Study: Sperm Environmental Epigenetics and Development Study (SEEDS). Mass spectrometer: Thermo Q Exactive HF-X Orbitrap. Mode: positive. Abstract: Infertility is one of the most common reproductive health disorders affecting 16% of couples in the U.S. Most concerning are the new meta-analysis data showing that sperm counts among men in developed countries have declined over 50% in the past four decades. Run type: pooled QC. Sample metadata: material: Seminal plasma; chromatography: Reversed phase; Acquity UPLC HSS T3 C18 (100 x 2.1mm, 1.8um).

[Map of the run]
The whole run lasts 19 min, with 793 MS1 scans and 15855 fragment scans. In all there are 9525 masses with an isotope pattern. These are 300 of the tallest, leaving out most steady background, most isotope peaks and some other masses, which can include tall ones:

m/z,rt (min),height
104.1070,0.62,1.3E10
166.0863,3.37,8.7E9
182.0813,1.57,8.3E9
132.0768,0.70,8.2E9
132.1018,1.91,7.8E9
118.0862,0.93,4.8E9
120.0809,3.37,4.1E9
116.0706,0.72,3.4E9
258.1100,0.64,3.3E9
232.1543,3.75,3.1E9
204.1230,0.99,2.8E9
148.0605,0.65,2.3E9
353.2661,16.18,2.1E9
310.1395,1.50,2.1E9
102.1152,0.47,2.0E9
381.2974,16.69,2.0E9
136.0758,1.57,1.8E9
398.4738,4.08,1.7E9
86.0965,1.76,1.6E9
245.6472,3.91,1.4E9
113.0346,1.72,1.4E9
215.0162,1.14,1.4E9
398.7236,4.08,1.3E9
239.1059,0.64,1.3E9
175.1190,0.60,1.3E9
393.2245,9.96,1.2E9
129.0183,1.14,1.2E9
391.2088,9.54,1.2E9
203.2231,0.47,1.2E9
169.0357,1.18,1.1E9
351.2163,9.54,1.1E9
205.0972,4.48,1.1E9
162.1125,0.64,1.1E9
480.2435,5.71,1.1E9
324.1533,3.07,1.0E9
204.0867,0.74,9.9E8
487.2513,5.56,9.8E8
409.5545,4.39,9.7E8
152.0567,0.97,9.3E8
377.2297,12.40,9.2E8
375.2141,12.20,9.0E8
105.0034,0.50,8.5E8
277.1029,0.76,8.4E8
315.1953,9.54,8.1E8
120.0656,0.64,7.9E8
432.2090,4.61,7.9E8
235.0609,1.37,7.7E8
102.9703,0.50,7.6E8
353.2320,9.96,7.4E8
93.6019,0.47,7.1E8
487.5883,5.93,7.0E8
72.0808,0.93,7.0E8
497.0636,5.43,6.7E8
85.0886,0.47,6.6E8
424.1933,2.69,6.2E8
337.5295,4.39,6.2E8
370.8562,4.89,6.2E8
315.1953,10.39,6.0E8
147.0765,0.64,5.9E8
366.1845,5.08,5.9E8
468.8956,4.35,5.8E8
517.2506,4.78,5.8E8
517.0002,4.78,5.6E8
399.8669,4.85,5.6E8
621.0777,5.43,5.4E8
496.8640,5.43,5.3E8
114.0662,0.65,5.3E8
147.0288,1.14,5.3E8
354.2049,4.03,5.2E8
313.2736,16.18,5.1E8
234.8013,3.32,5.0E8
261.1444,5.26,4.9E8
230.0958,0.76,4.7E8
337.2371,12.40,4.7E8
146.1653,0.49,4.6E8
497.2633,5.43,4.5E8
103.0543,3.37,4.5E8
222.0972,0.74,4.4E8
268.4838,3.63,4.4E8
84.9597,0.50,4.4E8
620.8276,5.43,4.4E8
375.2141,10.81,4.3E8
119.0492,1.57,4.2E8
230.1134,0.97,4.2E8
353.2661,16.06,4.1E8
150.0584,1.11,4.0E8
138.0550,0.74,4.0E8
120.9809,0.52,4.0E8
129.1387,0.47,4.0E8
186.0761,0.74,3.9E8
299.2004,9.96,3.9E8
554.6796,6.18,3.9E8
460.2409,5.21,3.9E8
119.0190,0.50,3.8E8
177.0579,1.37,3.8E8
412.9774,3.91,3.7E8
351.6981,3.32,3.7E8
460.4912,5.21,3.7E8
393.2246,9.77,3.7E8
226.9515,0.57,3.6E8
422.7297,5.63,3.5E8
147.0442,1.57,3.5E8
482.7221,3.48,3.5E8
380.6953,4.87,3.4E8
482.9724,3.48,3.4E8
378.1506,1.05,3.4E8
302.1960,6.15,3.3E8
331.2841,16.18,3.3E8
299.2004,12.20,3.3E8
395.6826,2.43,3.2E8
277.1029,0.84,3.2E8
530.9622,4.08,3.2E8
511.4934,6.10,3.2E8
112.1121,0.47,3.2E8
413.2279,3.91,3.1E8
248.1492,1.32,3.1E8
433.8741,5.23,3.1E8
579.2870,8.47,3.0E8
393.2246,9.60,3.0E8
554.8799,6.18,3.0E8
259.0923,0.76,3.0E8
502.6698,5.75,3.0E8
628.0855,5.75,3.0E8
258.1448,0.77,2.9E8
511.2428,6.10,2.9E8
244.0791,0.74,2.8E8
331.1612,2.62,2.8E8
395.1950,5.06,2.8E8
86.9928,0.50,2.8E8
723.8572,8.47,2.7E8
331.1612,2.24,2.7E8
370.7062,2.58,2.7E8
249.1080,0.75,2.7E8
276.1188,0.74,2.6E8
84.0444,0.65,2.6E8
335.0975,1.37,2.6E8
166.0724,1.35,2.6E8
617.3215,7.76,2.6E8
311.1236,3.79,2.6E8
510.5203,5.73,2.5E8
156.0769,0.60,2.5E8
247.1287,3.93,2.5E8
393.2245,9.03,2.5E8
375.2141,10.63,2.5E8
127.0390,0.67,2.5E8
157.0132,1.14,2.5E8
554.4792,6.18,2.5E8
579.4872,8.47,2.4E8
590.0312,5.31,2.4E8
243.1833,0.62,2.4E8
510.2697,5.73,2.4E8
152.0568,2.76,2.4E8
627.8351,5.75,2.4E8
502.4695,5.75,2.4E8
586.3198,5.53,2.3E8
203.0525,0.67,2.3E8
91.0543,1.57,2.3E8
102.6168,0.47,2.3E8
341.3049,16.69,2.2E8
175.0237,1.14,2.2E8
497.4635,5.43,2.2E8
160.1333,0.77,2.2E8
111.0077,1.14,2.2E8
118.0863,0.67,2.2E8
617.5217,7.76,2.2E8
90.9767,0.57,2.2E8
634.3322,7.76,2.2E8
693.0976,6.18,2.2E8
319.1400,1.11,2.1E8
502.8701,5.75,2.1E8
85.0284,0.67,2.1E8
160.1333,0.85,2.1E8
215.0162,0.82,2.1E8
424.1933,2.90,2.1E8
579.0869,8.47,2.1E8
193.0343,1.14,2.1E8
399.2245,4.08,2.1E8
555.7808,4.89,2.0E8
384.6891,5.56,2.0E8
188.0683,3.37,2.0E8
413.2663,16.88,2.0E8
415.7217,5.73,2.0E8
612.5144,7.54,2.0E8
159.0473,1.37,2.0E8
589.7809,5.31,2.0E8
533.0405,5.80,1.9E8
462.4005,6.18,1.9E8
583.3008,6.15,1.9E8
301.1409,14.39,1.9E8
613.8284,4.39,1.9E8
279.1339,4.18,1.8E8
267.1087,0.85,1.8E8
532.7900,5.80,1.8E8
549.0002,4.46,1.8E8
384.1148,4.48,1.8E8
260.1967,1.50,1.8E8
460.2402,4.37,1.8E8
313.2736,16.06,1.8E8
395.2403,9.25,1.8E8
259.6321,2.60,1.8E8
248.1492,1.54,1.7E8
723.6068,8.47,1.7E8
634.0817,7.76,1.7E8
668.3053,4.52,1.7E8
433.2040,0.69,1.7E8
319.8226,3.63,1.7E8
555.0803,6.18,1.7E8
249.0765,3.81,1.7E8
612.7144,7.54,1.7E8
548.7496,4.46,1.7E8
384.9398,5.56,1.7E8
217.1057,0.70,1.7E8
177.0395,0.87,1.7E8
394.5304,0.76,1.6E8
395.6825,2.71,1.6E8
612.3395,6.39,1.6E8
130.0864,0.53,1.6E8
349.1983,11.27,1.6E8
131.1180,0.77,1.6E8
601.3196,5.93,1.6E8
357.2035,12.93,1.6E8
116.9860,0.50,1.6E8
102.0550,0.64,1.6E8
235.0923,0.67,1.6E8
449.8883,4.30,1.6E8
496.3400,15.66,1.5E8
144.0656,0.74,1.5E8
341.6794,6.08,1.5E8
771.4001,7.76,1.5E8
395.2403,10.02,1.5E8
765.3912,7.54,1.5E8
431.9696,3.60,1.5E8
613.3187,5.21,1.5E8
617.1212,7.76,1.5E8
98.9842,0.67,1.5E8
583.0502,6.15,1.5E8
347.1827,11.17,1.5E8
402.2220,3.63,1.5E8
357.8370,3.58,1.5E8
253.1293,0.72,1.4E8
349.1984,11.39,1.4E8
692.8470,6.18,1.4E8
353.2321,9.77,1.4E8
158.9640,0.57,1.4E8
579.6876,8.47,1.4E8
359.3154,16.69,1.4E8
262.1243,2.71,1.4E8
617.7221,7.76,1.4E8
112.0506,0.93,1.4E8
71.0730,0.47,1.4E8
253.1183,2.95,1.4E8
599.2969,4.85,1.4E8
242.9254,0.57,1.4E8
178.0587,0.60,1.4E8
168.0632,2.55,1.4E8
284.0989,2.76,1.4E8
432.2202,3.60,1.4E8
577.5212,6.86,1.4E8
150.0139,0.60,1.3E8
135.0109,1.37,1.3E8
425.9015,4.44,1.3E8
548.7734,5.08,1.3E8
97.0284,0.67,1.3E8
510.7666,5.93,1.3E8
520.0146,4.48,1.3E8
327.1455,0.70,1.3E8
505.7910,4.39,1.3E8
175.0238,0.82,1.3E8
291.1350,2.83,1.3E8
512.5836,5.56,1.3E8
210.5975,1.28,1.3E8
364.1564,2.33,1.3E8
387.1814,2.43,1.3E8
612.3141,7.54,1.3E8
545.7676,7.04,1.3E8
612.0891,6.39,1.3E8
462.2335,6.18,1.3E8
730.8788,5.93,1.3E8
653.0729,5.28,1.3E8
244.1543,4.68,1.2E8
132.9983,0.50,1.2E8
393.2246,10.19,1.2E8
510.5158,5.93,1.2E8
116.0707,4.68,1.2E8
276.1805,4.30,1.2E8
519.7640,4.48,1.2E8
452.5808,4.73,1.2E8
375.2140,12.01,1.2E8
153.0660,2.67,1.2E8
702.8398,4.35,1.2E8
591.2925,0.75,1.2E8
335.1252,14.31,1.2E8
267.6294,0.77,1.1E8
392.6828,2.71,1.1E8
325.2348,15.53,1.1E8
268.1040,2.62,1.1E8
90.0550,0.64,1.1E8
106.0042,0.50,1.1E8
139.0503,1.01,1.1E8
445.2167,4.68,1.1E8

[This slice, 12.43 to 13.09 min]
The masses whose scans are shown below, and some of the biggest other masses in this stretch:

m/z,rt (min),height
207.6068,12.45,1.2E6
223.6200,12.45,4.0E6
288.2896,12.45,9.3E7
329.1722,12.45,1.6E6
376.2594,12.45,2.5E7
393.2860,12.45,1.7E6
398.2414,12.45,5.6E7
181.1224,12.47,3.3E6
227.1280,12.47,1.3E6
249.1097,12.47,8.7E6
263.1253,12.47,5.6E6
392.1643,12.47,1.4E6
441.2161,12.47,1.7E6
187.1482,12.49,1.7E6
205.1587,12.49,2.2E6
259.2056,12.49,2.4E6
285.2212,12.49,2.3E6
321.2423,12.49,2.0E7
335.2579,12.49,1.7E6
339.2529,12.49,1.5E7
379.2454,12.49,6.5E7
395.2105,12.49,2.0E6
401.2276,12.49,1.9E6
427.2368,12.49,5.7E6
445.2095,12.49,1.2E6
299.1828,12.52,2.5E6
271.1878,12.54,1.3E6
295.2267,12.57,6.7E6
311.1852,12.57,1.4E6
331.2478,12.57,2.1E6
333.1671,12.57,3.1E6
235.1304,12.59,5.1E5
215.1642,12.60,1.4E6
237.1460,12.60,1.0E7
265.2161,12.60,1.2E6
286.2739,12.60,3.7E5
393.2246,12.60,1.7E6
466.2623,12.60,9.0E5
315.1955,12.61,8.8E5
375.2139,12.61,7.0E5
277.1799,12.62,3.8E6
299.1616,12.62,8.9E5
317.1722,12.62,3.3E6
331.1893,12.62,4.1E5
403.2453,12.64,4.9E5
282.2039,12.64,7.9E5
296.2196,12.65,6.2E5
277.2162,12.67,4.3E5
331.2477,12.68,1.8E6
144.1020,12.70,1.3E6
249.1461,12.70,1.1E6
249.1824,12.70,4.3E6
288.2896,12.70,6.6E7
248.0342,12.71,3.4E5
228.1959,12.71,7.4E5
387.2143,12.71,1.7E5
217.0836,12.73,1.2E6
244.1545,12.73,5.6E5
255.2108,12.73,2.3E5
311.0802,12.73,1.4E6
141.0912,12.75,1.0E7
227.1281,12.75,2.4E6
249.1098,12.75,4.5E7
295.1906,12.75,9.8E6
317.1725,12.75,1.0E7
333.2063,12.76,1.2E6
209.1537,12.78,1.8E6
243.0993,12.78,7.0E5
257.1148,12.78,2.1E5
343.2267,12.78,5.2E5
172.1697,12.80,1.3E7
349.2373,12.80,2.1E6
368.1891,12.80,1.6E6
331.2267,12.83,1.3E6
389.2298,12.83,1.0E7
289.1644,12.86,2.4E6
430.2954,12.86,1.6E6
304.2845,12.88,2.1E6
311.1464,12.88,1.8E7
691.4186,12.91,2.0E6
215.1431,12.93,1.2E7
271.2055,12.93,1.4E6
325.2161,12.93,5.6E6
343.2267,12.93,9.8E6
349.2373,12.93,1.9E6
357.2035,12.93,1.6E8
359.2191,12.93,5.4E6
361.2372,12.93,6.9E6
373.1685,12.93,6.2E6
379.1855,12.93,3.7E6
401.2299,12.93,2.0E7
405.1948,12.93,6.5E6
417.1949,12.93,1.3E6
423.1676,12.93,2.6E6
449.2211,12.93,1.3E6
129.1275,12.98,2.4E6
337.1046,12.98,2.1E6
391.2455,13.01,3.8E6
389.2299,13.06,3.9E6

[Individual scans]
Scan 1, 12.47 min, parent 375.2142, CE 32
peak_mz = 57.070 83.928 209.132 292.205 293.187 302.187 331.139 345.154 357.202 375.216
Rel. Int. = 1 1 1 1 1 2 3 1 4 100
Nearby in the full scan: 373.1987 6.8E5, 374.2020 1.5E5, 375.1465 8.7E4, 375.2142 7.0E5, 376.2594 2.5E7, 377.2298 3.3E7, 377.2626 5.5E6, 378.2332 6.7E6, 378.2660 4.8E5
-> Composition C20H32NaO5+; not identified further.

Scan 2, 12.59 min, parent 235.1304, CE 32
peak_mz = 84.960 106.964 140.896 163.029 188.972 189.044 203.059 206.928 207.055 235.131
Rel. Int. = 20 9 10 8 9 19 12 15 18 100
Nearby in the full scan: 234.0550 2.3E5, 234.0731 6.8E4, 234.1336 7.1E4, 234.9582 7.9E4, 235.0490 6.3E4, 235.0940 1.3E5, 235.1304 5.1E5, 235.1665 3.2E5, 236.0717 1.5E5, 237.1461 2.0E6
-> Ion formula probably C12H20NaO3+. This spectrum alone may not be enough to confirm it. The spectrum may be mixed.

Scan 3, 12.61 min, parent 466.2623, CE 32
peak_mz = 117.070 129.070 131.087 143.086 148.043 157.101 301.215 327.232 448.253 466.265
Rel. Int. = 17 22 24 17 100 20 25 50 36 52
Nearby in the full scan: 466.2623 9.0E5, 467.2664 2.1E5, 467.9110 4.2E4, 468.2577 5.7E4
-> Fragments: 448.253 C25H38NO4S+, 327.232 C22H31O2+, 148.043 C5H10NO2S+, 131.087 C10H11+. Composition C25H40NO5S+; not identified further. (p = 0.96)

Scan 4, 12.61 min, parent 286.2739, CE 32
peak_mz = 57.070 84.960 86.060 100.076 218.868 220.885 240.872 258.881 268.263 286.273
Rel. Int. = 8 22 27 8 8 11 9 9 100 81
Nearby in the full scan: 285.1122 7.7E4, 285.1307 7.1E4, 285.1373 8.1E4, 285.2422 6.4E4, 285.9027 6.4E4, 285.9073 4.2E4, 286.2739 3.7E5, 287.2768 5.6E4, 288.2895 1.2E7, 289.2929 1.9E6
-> Assigned product ions: 268.263 C17H34NO+, 86.060 C4H8NO+. Ion C17H36NO2+, likely [M+H]+ of C17H35NO2; structure open. (p = 0.93)

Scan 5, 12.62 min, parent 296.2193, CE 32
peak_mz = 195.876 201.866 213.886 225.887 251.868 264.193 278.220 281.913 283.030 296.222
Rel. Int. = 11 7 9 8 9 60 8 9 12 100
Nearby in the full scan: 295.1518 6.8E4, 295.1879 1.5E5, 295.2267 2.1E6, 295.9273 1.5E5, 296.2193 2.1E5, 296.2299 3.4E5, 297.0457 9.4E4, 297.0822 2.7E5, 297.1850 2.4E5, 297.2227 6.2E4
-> Reads as inorganic or metal-containing ion. This scan alone may not settle the call. (p = 0.78) The spectrum may be mixed.

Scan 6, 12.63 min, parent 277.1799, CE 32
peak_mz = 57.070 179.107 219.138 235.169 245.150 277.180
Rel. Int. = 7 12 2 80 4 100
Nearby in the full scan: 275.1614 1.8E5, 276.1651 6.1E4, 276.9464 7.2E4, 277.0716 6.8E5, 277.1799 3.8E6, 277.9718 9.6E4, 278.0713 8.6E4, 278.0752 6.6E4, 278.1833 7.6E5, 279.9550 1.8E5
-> Assigned product ions: 235.169 C15H23O2+, 179.107 C11H15O2+, 57.070 C4H9+. Composition C17H25O3+; not identified further. (p = 0.99)

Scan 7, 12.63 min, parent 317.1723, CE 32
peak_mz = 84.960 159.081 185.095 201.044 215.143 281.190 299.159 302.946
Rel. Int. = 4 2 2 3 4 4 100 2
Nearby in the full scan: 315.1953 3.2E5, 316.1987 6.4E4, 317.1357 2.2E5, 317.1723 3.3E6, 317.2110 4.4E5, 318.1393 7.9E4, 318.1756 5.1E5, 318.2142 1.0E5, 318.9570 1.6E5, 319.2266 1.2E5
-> Ion formula probably C17H26NaO4+. This scan alone may not settle the call.

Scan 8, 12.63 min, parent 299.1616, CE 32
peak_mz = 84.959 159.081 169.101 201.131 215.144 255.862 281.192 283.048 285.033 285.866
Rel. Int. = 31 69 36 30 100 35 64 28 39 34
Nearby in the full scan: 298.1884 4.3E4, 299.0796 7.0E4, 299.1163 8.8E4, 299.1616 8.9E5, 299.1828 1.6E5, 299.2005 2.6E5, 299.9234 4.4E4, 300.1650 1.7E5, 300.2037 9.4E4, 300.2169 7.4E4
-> Assigned ions: 169.101 C13H13+, 159.081 C11H11O+. Ion formula probably C17H24NaO3+.

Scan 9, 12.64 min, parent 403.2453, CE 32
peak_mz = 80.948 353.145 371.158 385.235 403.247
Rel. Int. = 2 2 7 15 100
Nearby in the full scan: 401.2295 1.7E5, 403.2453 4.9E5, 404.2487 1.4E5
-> Mass differences fit H2O to 385.235. Ion C22H36NaO5+, likely [M+Na]+ of C22H36O5; structure open. (p = 0.73).
Candidates for C22H36O5 [M+Na]+, with the chance of each:
- Limaprost, CCCCC(C)CC(O)C=CC1C(O)CC(=O)C1CCCCC=CC(=O)O 36%
- CCCCCC(O)C=CC1C(CC=CCCCC(=O)O)C(=O)C(C)(C)C1O 7%
- 20-ethyl Prostaglandin E2, CCCCCCCC(O)C=CC1C(O)CC(=O)C1CC=CCCCC(=O)O 3%
- other 54%

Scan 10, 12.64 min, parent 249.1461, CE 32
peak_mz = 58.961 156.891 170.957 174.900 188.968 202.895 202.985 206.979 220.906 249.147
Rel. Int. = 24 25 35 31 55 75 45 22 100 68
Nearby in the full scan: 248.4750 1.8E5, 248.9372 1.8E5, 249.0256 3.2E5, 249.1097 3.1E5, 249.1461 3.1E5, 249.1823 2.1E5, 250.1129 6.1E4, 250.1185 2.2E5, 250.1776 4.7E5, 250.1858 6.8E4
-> Reads as inorganic or metal-containing ion. (p = 0.80) The spectrum may be mixed.

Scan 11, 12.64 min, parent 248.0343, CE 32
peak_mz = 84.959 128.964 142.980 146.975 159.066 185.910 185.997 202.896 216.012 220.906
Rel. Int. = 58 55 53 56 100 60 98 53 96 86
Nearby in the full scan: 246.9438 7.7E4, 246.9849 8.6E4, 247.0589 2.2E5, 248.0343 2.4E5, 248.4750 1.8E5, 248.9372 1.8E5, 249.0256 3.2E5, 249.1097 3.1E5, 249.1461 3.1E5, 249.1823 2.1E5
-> Reads as inorganic or metal-containing ion. (p = 0.80)

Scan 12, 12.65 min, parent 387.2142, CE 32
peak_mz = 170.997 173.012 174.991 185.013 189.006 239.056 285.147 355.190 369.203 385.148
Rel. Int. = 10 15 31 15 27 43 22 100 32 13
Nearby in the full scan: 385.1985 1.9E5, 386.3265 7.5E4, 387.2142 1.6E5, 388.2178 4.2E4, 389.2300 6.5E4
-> Ion formula probably C21H32NaO5+. This scan alone may not settle the call.

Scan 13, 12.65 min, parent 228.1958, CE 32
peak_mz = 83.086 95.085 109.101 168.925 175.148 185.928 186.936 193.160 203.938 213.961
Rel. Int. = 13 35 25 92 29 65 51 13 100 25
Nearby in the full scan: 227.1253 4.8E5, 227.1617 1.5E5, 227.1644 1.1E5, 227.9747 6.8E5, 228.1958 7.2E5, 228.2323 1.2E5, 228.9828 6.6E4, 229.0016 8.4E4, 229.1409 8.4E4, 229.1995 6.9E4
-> Ion formula probably C13H26NO2+. This spectrum alone may not be enough to confirm it. Some main peaks are unassigned, so the spectrum may be mixed. The spectrum may be mixed.

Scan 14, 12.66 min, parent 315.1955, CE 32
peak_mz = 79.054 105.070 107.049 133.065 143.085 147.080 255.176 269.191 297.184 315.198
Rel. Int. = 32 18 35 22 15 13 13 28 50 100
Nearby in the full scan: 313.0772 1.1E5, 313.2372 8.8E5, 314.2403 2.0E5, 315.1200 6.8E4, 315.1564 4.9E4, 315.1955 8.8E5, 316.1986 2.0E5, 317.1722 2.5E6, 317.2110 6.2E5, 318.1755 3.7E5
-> Mass differences fit CH2O2 to 269.191. Low-mass fragments fit 107.049 C7H7O+, 105.070 C8H9+, 79.054 C6H7+. No formula scored well. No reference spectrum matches.

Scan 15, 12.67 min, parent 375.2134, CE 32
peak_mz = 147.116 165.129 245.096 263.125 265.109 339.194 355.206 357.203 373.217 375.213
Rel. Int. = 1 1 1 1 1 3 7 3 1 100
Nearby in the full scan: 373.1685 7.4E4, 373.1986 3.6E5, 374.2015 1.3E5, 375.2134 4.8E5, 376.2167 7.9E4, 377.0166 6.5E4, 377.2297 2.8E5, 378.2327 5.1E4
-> Mass differences fit H2O to 357.203. Ion formula probably C20H32NaO5+. This scan alone may not settle the call.

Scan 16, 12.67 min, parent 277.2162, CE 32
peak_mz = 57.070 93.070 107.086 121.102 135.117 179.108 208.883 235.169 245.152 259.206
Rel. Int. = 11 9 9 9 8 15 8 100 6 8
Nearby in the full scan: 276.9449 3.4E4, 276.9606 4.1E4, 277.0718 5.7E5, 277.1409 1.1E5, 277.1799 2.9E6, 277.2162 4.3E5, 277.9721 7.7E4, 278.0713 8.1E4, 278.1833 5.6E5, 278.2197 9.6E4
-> Peaks explained: 235.169 C15H23O2+, 179.108 C11H15O2+, 93.070 C7H9+, 57.070 C4H9+. Composition C18H29O2+; not identified further. (p = 1.00)

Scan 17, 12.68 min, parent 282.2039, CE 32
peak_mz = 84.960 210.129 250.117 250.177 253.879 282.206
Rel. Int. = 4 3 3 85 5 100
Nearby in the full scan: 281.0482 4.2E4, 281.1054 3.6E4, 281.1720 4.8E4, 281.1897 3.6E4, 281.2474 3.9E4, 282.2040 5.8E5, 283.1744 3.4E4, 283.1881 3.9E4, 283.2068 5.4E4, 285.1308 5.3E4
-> Mass differences fit CH4O to 250.177. Tentative formulas, best first: C14H29NNaO3+ 0.08. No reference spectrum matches.

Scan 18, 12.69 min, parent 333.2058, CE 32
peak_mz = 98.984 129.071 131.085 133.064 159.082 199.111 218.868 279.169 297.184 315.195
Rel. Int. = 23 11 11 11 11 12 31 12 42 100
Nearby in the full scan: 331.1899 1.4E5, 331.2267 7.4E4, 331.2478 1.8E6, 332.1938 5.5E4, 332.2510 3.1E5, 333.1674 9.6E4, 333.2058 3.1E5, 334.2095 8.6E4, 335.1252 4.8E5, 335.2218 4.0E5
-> Mass differences fit H2O to 315.195, 2 H2O to 297.184. Assigned product ions: 315.195 C20H27O3+, 199.111 C14H15O+, 131.085 C10H11+. Composition C20H29O4+; not identified further.

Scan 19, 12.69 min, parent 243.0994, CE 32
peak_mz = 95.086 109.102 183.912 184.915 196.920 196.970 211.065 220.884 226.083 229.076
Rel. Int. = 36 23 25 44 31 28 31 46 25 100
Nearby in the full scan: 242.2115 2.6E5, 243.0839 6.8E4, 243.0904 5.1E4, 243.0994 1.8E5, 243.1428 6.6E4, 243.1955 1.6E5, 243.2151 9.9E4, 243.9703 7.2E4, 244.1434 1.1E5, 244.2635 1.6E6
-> Composition C13H16NaO3+; not identified further. Another ion of the same compound would help confirm this. Some main peaks are unassigned, so the spectrum may be mixed. The spectrum may be mixed.

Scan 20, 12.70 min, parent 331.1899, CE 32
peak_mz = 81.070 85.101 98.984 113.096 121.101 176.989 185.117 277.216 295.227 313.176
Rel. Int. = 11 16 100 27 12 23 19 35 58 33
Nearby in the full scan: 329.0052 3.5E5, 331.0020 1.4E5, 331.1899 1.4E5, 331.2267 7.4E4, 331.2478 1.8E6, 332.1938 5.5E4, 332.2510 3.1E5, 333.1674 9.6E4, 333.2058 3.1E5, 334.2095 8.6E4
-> Composition C20H27O4+; not identified further. This scan alone may not settle the call. The spectrum may be mixed.

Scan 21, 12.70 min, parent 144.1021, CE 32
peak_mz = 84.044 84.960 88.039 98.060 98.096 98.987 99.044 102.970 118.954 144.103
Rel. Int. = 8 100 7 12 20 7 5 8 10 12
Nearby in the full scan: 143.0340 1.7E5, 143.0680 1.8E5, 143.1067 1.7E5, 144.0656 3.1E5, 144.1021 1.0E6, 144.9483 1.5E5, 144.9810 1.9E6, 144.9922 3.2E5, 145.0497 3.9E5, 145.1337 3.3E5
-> Mass differences fit CH2O2 to 98.096, C2H6O to 98.060. Assigned product ions: 99.044 C5H7O2+, 98.096 C6H12N+, 98.060 C5H8NO+, 88.039 C3H6NO2+, 84.044 C4H6NO+. Composition C7H14NO2+; not identified further. Some main peaks are unassigned, so the spectrum may be mixed.

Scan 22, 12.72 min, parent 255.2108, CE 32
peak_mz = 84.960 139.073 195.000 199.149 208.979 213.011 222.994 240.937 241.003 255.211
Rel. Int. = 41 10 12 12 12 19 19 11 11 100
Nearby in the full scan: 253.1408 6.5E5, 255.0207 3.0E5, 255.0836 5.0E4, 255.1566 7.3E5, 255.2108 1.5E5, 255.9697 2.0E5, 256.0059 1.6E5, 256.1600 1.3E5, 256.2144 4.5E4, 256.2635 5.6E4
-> Composition C19H27+; not identified further. Another ion of the same compound would help confirm this. The spectrum may be mixed.

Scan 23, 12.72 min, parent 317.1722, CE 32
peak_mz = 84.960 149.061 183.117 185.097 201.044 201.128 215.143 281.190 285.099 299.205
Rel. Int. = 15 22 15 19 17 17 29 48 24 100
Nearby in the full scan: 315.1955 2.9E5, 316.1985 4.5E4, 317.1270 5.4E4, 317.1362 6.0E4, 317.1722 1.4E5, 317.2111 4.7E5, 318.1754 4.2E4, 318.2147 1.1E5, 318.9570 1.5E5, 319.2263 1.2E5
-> Ion formula probably C17H26NaO4+. This scan alone may not settle the call. The spectrum may be mixed.

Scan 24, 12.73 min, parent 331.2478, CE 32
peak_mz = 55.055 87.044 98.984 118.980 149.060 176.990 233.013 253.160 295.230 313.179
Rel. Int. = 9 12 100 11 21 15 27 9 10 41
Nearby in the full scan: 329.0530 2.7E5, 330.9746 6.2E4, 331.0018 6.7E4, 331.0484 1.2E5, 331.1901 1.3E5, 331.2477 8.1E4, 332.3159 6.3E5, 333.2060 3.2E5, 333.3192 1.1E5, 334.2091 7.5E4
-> Composition C18H35O5+; not identified further. This scan alone may not settle the call. Some main peaks are unassigned, so the spectrum may be mixed. The spectrum may be mixed.

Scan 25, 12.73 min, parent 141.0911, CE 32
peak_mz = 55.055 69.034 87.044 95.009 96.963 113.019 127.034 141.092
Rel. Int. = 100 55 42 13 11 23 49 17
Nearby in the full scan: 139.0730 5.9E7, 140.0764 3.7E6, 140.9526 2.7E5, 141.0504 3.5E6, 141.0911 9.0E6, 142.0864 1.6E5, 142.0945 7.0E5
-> Peaks explained: 87.044 C4H7O2+, 69.034 C4H5O+, 55.055 C4H7+. Composition C8H13O2+; not identified further. (p = 1.00)

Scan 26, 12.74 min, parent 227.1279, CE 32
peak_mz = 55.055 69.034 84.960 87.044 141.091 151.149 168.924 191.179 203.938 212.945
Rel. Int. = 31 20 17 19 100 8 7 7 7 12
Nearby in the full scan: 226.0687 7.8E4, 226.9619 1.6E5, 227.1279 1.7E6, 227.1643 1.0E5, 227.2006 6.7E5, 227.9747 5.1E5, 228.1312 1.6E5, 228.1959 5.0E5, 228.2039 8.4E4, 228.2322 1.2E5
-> Fragments: 141.091 C8H13O2+, 55.055 C4H7+. Ion C12H19O4+, likely [M+H]+ of C12H18O4; structure open. (p = 0.92).
Candidates for C12H18O4 [M+H]+, with the chance of each:
- 1,3-Butyleneglycol dimethacrylate, C=C(C)C(=O)OCCC(C)OC(=O)C(=C)C 34%
- Butane-1,4-diyl bis(2-methylprop-2-enoate), C=C(C)C(=O)OCCCCOC(=O)C(=C)C 27%
- 4-but-3-enoyloxybutyl but-3-enoate, C=CCC(=O)OCCCCOC(=O)CC=C 6%
- [3-[(E)-but-2-enoyl]oxy-2-methylpropyl] (E)-but-2-enoate, CC=CC(=O)OCC(C)COC(=O)C=CC 5%
- other 28%

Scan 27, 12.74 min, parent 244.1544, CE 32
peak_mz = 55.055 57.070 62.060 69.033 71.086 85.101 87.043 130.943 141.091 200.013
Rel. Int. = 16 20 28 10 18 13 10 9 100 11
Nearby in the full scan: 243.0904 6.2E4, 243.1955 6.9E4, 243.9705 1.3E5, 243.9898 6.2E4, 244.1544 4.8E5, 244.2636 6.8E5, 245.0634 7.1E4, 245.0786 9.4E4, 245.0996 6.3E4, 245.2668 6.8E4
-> Fragments: 141.091 C8H13O2+, 71.086 C5H11+, 57.070 C4H9+, 55.055 C4H7+. Composition C12H22NO4+; not identified further. (p = 0.95)

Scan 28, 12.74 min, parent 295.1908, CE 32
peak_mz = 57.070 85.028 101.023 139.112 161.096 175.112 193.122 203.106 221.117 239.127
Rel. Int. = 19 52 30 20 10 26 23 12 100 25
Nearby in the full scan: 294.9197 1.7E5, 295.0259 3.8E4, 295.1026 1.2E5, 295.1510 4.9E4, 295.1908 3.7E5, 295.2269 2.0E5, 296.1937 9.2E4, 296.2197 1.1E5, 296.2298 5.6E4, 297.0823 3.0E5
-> Assigned product ions: 221.117 C13H17O3+, 85.028 C4H5O2+. Ion C17H27O4+, likely [M+H]+ of C17H26O4; structure open. (p = 0.88)

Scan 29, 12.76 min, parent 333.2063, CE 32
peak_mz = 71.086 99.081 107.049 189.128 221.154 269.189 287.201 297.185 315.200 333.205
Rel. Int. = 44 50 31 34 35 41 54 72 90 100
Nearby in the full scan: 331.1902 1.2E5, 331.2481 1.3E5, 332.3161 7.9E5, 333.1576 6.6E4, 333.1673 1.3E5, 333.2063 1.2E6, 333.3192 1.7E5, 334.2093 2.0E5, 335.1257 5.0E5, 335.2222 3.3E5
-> Mass differences fit 2 H2O to 297.185, CH2O2 to 287.201. Assigned ions: 297.185 C20H25O2+, 287.201 C19H27O2+. Composition C20H29O4+; not identified further. (p = 0.98).
Candidates, with the chance of each:
- CCCCCC(=O)C=CC1C=CC(=O)C1CC=CCCCC(=O)O as [M+H]+ 26%
- 15-dehydro-prostaglandin I2, CCCCCC(=O)C=CC1C(O)CC2OC(=CCCCC(=O)O)CC21 as [M+H-H2O]+ 16%
- other 58%

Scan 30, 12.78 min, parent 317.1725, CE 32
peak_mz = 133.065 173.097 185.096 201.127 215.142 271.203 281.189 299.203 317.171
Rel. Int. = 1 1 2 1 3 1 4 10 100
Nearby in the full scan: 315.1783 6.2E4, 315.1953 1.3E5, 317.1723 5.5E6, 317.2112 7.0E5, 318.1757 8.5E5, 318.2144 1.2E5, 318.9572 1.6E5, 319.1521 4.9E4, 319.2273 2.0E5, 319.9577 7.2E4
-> Comes out with scan 28, and the two masses fit one molecule, C17H26O4, as [M+H]+ there and [M+Na]+ here. The ion is then C17H26NaO4+.

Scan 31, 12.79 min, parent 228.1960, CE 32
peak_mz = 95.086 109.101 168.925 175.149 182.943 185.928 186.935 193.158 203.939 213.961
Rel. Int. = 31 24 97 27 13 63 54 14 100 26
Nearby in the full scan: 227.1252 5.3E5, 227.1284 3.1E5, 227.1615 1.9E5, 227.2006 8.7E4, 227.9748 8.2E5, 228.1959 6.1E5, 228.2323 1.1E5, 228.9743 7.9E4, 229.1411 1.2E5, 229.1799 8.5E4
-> Ion formula probably C13H26NO2+. This spectrum alone may not be enough to confirm it. Some main peaks are unassigned, so the spectrum may be mixed. The spectrum may be mixed.

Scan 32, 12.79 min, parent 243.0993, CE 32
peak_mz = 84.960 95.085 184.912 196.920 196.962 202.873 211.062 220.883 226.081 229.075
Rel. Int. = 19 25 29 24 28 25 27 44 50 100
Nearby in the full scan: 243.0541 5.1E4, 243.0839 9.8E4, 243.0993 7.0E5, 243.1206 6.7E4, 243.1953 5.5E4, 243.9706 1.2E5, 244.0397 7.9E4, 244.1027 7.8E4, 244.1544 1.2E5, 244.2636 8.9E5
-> Composition C13H16NaO3+; not identified further. Another ion of the same compound would help confirm this. Some main peaks are unassigned, so the spectrum may be mixed.

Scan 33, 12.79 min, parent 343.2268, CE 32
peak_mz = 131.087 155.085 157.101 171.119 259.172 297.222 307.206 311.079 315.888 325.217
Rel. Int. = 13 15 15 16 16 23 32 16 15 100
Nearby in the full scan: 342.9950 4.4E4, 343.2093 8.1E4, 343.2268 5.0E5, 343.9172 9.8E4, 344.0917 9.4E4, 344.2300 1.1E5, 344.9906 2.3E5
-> Mass differences fit H2O to 325.217, 2 H2O to 307.206, CH2O2 to 297.222. Tentative formulas, best first: C22H31O3+ 0.96. Under C22H31O3+: fragment formulas: 325.217 C22H29O2+, 307.206 C22H27O+, 297.222 C21H29O+, 157.101 C12H13+, 155.085 C12H11+. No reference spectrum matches.

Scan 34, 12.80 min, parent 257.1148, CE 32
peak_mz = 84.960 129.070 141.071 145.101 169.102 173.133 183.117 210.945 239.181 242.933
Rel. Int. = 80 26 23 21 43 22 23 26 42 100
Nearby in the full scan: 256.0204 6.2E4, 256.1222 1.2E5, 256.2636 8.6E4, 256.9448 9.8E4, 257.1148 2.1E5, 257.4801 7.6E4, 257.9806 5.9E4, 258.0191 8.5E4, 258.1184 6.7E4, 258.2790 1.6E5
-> Reads as inorganic or metal-containing ion. This scan alone may not settle the call. (p = 0.78) The spectrum may be mixed.

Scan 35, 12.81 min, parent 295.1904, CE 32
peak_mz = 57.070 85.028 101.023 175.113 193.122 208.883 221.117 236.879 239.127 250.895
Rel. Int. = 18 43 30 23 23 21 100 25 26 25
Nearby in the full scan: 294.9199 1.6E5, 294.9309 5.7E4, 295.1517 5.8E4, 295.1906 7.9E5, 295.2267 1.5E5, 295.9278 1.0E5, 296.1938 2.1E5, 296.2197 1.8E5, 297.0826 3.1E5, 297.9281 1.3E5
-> Mass differences fit C4H8 to 239.127. Assigned product ions: 239.127 C13H19O4+, 221.117 C13H17O3+, 193.122 C12H17O2+, 175.113 C12H15O+, 101.023 C4H5O3+, 85.028 C4H5O2+. Ion C17H27O4+, likely [M+H]+ of C17H26O4; structure open. (p = 0.83)

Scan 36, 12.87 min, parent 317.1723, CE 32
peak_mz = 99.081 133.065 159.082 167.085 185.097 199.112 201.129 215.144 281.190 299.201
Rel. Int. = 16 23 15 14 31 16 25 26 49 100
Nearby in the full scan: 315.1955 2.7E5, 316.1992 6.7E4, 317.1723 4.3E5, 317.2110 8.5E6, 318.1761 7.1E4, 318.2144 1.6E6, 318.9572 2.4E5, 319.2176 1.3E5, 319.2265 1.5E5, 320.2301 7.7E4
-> Elutes with scan 28, and together they fit one molecule, C17H26O4, as [M+H]+ there and [M+Na]+ here. The ion is then C17H26NaO4+.

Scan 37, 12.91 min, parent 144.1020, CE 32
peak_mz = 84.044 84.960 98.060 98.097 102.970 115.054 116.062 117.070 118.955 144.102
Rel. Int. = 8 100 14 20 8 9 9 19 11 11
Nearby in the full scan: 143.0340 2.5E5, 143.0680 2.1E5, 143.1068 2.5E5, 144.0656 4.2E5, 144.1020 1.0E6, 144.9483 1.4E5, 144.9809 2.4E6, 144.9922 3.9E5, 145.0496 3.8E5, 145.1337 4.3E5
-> Mass differences fit CH2O2 to 98.097, C2H6O to 98.060. Assigned product ions: 98.097 C6H12N+, 98.060 C5H8NO+, 84.044 C4H6NO+. Composition C7H14NO2+; not identified further. Some main peaks are unassigned, so the spectrum may be mixed.

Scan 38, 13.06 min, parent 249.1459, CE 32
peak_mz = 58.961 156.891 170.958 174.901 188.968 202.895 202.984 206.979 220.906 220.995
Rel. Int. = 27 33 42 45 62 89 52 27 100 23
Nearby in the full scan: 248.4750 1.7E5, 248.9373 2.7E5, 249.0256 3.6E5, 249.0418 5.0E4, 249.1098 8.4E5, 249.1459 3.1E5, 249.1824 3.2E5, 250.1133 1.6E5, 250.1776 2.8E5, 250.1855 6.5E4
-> Reads as inorganic or metal-containing ion. (p = 0.80) The spectrum may be mixed.

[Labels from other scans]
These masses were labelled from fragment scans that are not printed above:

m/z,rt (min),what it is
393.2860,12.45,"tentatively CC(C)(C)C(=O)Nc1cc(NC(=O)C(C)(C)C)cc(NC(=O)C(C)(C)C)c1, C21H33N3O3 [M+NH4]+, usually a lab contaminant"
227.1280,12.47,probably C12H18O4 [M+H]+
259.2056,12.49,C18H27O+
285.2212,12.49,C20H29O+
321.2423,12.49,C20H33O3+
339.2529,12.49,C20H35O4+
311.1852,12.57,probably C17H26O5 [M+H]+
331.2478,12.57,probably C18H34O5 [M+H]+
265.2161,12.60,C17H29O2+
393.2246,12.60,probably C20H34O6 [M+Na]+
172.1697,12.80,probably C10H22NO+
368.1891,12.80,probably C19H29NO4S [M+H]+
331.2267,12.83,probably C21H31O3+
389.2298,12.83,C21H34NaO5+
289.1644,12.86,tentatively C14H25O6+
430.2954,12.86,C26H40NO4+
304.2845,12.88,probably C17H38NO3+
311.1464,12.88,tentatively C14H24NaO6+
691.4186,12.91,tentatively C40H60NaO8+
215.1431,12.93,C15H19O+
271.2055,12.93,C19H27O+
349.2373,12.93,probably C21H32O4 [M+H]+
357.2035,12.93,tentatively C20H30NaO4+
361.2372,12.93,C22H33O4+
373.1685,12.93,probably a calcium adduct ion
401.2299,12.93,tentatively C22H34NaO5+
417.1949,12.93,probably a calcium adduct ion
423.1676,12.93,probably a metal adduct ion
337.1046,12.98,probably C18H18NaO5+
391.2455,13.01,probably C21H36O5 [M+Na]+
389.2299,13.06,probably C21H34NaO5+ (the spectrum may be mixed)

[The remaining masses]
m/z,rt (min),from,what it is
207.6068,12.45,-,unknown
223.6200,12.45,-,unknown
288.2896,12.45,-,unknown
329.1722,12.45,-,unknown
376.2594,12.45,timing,"probably [M+H]+ of the molecule that gives 393.2860 (C21H33N3O3), usually a lab contaminant"
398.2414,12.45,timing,"probably [M+Na]+ of the molecule that gives 393.2860 (C21H33N3O3), usually a lab contaminant"
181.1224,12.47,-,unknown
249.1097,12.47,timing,probably [M+Na]+ of the molecule that gives 227.1280 (C12H18O4)
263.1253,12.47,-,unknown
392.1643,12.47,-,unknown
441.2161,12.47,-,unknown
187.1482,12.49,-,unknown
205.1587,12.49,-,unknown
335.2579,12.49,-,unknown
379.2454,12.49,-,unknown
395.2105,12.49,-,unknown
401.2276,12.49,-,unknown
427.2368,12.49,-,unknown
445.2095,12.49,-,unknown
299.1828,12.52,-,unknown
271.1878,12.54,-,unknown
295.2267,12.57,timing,probably [M+H-2H2O]+ of the molecule that gives 331.2478 (C18H34O5)
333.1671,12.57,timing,probably [M+Na]+ of the molecule that gives 311.1852 (C17H26O5)
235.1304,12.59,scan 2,tentatively C12H20NaO3+ (the spectrum may be mixed)
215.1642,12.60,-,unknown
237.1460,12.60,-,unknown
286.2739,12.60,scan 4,probably C17H35NO2 [M+H]+
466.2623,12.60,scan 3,C25H40NO5S+
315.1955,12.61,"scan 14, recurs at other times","unknown (perhaps background, or a peak's tail)"
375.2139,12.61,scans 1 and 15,probably C20H32NaO5+
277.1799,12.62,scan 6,C17H25O3+
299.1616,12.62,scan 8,tentatively C17H24NaO3+
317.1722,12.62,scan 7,tentatively C17H26NaO4+
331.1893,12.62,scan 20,probably C20H27O4+ (the spectrum may be mixed)
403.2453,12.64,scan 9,probably C22H36O5 [M+Na]+
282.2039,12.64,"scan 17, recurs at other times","unknown (perhaps background, or a peak's tail)"
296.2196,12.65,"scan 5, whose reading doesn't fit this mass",unknown
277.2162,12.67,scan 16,C18H29O2+
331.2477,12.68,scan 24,probably C18H35O5+ (the spectrum may be mixed)
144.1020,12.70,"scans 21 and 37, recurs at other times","probably C7H14NO2+ (the spectrum may be mixed) (perhaps background, or a peak's tail)"
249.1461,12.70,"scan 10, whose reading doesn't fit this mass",unknown
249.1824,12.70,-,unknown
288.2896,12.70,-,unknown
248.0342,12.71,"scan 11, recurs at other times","probably an inorganic or metal-containing ion (perhaps background, or a peak's tail)"
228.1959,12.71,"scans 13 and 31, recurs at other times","tentatively C13H26NO2+ (the spectrum may be mixed) (perhaps background, or a peak's tail)"
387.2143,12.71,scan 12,tentatively C21H32NaO5+
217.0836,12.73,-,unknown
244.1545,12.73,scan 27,C12H22NO4+
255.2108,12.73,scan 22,probably C19H27+ (the spectrum may be mixed)
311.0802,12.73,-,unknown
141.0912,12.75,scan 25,C8H13O2+
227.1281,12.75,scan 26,probably C12H18O4 [M+H]+
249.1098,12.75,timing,probably [M+Na]+ of the molecule that gives 227.1281 (C12H18O4)
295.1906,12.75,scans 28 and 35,probably C17H26O4 [M+H]+
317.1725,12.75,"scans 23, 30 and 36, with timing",probably [M+Na]+ of the molecule that gives 295.1906 (C17H26O4)
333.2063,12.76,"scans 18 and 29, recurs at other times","probably C20H29O4+ (perhaps background, or a peak's tail)"
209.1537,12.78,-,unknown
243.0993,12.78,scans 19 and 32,probably C13H16NaO3+ (the spectrum may be mixed)
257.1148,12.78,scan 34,probably an inorganic or metal-containing ion
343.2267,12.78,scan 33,unknown
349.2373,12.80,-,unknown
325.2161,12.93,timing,probably [M+H-2H2O]+ of the molecule that gives 361.2372 (C22H32O4)
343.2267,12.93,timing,probably [M+H-H2O]+ of the molecule that gives 361.2372 (C22H32O4)
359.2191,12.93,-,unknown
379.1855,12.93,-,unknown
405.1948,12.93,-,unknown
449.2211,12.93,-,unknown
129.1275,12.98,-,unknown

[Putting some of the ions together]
- At 12.45 min, 3 masses probably come from one molecule, tentatively CC(C)(C)C(=O)Nc1cc(NC(=O)C(C)(C)C)cc(NC(=O)C(C)(C)C)c1 (C21H33N3O3), usually a lab contaminant: 393.2860 [M+NH4]+, 376.2594 [M+H]+ and 398.2414 [M+Na]+.
- At 12.47 min, 2 masses probably come from one molecule, C12H18O4: 227.1280 [M+H]+ and 249.1097 [M+Na]+.
- At 12.57 min, 2 masses probably come from one molecule, C18H34O5: 331.2478 [M+H]+ and 295.2267 [M+H-2H2O]+.
- At 12.57 min, 2 masses probably come from one molecule, C17H26O5: 311.1852 [M+H]+ and 333.1671 [M+Na]+.
- At 12.75 min, 2 masses probably come from one molecule, C17H26O4: 295.1906 [M+H]+ and 317.1725 [M+Na]+.
- At 12.75 min, 2 masses probably come from one molecule, C12H18O4: 227.1281 [M+H]+ and 249.1098 [M+Na]+.
- At 12.93 min, 3 masses probably come from one molecule, C22H32O4: 361.2372 [M+H]+, 343.2267 [M+H-H2O]+ and 325.2161 [M+H-2H2O]+.